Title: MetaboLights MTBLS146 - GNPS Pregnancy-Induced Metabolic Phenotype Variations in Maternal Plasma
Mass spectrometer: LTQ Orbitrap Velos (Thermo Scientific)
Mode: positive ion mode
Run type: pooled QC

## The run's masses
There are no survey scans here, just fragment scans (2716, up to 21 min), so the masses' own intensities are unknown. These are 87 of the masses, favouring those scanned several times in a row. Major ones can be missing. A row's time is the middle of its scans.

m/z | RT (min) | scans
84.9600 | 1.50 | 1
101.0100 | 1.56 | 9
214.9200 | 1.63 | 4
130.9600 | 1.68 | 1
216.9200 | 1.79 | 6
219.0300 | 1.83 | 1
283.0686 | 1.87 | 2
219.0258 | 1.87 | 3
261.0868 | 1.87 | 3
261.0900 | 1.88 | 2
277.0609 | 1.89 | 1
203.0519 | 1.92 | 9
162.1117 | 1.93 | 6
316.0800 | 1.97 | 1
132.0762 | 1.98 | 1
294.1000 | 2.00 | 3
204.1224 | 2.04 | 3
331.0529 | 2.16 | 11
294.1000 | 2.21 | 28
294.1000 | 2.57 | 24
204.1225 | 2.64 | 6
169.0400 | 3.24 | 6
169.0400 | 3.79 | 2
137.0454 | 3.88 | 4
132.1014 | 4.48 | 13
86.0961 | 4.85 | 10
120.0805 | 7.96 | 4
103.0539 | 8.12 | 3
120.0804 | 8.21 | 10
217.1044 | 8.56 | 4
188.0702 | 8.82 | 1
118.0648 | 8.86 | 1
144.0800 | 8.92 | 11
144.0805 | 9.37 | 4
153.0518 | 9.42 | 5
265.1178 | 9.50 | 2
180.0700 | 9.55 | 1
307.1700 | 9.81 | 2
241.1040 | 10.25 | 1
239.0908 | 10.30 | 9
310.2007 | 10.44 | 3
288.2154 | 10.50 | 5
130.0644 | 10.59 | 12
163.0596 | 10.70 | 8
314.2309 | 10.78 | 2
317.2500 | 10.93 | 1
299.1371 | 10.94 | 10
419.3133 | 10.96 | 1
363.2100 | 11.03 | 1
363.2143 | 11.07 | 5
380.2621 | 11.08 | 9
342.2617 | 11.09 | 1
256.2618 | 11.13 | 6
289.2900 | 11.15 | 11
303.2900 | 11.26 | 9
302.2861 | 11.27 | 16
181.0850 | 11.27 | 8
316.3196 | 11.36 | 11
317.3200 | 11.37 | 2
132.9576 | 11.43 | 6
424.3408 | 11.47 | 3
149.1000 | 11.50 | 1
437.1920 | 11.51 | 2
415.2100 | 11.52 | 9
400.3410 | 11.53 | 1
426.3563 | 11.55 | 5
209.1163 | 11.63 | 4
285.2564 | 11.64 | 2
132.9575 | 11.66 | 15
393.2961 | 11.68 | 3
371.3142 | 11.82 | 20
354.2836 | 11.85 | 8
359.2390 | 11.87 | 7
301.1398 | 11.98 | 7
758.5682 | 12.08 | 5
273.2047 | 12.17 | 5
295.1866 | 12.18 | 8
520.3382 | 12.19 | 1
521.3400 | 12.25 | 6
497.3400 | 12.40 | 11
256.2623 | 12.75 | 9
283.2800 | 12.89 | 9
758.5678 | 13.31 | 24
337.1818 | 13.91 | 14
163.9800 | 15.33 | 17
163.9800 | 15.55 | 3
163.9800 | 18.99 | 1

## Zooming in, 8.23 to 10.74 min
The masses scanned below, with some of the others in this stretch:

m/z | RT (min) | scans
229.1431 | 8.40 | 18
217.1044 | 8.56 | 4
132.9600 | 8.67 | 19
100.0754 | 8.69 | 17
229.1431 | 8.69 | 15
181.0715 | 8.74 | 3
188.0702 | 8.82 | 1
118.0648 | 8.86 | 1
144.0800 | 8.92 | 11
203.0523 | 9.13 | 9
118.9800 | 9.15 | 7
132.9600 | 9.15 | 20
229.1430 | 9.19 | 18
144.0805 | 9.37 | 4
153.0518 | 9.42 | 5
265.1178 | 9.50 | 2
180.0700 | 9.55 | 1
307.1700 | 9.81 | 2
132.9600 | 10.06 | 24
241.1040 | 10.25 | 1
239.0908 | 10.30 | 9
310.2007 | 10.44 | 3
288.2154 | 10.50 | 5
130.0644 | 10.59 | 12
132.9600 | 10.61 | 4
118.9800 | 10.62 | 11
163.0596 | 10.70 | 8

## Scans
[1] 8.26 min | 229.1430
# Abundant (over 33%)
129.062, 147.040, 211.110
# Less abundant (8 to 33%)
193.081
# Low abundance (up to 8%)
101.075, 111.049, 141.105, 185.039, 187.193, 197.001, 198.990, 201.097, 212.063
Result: Tentative composition C12H21O4+. This scan alone may not settle the call. Some main peaks are unassigned, so the spectrum may be mixed.

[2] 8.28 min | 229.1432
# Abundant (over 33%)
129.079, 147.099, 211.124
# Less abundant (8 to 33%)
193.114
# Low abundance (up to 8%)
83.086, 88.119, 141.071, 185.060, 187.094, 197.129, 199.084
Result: Ion formula C12H21O4+; adduct and structure open. This scan alone may not settle the call. Some main peaks are unassigned, so the spectrum may be mixed.

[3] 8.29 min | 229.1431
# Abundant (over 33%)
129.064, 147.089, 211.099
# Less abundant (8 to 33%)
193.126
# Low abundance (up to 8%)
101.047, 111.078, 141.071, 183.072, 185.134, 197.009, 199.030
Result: Tentative composition C12H21O4+. This scan alone may not settle the call. Some main peaks are unassigned, so the spectrum may be mixed.

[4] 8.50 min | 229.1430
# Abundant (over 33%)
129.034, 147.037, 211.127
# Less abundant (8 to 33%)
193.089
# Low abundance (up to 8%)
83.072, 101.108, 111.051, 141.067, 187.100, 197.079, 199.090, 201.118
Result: Tentative composition C12H21O4+. This scan alone may not settle the call. Some main peaks are unassigned, so the spectrum may be mixed.

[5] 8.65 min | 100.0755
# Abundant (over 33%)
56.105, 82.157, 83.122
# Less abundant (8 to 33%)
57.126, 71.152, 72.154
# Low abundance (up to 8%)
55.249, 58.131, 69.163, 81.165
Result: Ion formula C5H10NO+; adduct and structure open. This scan alone may not settle the call. Some main peaks are unassigned, so the spectrum may be mixed.

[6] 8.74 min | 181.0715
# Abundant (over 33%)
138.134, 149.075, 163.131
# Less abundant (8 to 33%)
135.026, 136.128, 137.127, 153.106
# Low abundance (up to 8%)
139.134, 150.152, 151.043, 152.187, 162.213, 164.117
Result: Ion formula C7H9N4O2+; adduct and structure open. This scan alone may not settle the call. Some main peaks are unassigned, so the spectrum may be mixed.

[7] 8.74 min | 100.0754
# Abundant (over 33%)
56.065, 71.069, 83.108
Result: Tentative composition C5H10NO+. This scan alone may not settle the call. Some main peaks are unassigned, so the spectrum may be mixed.

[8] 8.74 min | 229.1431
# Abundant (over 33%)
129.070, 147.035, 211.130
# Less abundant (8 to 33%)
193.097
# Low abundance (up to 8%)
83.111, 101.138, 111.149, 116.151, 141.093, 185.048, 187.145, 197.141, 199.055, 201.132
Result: Tentative composition C12H21O4+. This scan alone may not settle the call.

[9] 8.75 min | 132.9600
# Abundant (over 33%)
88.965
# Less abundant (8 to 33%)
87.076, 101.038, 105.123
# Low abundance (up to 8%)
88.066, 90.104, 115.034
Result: Reads as inorganic or metal-containing ion. This scan alone may not settle the call. Estimated probability 0.78.

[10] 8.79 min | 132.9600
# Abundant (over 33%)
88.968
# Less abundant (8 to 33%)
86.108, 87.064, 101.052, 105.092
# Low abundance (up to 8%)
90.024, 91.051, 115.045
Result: Reads as inorganic or metal-containing ion. This scan alone may not settle the call. Estimated probability 0.78.

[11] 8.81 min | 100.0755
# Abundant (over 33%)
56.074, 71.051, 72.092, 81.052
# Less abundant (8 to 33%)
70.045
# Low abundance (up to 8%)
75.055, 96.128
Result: Ion formula C5H10NO+; adduct and structure open. This scan alone may not settle the call. Some main peaks are unassigned, so the spectrum may be mixed.

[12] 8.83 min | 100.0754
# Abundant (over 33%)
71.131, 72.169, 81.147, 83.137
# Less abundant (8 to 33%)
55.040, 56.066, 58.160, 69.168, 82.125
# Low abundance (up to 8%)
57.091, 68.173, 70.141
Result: Tentative composition C5H10NO+. This scan alone may not settle the call. Some main peaks are unassigned, so the spectrum may be mixed.

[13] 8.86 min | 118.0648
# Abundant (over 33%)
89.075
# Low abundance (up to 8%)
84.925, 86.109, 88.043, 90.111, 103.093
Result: Tentative composition C8H8N+. This scan alone may not settle the call. Some main peaks are unassigned, so the spectrum may be mixed.

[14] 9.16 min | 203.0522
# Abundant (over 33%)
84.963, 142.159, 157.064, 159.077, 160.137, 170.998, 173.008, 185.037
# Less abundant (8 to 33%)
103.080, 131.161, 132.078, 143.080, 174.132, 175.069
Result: Tentative composition C7H8N4NaO2+. This ion alone may not settle the call. Some main peaks are unassigned, so the spectrum may be mixed.

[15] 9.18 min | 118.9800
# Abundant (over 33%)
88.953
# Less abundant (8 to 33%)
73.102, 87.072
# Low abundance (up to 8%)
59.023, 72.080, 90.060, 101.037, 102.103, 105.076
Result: Reads as inorganic or metal-containing ion. This scan alone may not settle the call. Estimated probability 0.78.

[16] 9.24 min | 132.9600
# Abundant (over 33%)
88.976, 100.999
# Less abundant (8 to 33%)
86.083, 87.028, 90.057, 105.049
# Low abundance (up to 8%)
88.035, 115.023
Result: Reads as inorganic or metal-containing ion. This scan alone may not settle the call. Estimated probability 0.78.

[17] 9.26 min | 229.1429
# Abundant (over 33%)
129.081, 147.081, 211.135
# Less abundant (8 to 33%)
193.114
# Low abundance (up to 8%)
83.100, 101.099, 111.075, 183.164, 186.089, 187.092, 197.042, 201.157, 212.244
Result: Likely formula C12H20O4 ([M+H]+, ion C12H21O4+).

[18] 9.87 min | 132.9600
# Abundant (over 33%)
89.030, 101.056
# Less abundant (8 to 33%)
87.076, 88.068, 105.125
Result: Reads as inorganic or metal-containing ion. This scan alone may not settle the call. Estimated probability 0.78.

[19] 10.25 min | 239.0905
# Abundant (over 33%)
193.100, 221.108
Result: Tentative composition C12H15O5+. This scan alone may not settle the call. Some main peaks are unassigned, so the spectrum may be mixed.

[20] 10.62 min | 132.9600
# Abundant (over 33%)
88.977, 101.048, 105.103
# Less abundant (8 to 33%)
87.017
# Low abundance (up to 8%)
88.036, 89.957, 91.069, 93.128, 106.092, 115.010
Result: Reads as inorganic or metal-containing ion. This scan alone may not settle the call. Estimated probability 0.78.

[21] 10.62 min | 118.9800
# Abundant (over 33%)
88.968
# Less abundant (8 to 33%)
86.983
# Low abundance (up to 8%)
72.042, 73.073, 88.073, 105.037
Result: Reads as inorganic or metal-containing ion. This scan alone may not settle the call. Estimated probability 0.78.

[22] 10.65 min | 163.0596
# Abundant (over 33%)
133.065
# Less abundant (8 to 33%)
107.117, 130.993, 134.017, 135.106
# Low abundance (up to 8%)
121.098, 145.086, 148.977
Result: Tentative composition C6H11O5+. This scan alone may not settle the call. Some main peaks are unassigned, so the spectrum may be mixed.

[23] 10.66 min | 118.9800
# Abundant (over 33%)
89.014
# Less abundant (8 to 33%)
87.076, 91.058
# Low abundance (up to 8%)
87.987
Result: Reads as inorganic or metal-containing ion. This scan alone may not settle the call. Estimated probability 0.78.

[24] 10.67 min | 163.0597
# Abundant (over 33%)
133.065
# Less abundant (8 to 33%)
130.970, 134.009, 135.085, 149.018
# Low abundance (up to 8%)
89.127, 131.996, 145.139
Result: Tentative composition C6H11O5+. This scan alone may not settle the call. Some main peaks are unassigned, so the spectrum may be mixed.

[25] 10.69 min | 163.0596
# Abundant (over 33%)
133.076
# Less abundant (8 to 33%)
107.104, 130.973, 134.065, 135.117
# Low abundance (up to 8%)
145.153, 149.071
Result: Tentative composition C6H11O5+. This scan alone may not settle the call. Some main peaks are unassigned, so the spectrum may be mixed.

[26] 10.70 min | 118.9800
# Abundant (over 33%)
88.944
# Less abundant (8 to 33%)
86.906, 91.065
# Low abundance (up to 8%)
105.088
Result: Reads as inorganic or metal-containing ion. Estimated probability 0.65.

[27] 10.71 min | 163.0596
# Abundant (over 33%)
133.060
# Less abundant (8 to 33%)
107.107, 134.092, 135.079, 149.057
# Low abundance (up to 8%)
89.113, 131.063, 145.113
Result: Tentative composition C6H11O5+. This scan alone may not settle the call. Some main peaks are unassigned, so the spectrum may be mixed.

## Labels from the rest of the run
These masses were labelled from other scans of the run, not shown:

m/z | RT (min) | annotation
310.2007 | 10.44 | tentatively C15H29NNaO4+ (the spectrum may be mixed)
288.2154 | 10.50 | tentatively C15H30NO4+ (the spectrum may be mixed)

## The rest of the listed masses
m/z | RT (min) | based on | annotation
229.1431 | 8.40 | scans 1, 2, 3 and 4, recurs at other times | tentatively C12H21O4+ (the spectrum may be mixed) (perhaps background, or a peak's tail)
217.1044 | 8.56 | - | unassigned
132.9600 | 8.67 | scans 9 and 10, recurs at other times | probably an inorganic or metal-containing ion (perhaps background, or a peak's tail)
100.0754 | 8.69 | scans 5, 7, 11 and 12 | probably C5H10NO+ (the spectrum may be mixed)
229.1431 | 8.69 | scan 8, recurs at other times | tentatively C12H21O4+ (perhaps background, or a peak's tail)
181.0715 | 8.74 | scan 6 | probably C7H9N4O2+ (the spectrum may be mixed)
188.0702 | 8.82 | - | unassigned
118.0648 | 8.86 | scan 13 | tentatively C8H8N+ (the spectrum may be mixed)
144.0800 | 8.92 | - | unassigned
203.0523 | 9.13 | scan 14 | tentatively C7H8N4NaO2+ (the spectrum may be mixed)
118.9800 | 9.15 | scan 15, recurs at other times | probably an inorganic or metal-containing ion (perhaps background, or a peak's tail)
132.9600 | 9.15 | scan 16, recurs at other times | probably an inorganic or metal-containing ion (perhaps background, or a peak's tail)
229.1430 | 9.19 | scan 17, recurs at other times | probably C12H20O4 [M+H]+ (perhaps background, or a peak's tail)
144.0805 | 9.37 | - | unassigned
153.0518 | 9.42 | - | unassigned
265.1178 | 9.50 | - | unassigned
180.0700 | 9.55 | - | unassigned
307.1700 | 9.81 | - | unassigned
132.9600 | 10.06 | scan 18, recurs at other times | probably an inorganic or metal-containing ion (perhaps background, or a peak's tail)
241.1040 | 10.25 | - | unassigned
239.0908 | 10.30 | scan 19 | tentatively C12H15O5+ (the spectrum may be mixed)
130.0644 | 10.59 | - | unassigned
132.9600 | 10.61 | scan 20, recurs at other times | probably an inorganic or metal-containing ion (perhaps background, or a peak's tail)
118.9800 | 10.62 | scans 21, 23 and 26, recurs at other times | probably an inorganic or metal-containing ion (perhaps background, or a peak's tail)
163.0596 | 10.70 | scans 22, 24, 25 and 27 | tentatively C6H11O5+ (the spectrum may be mixed)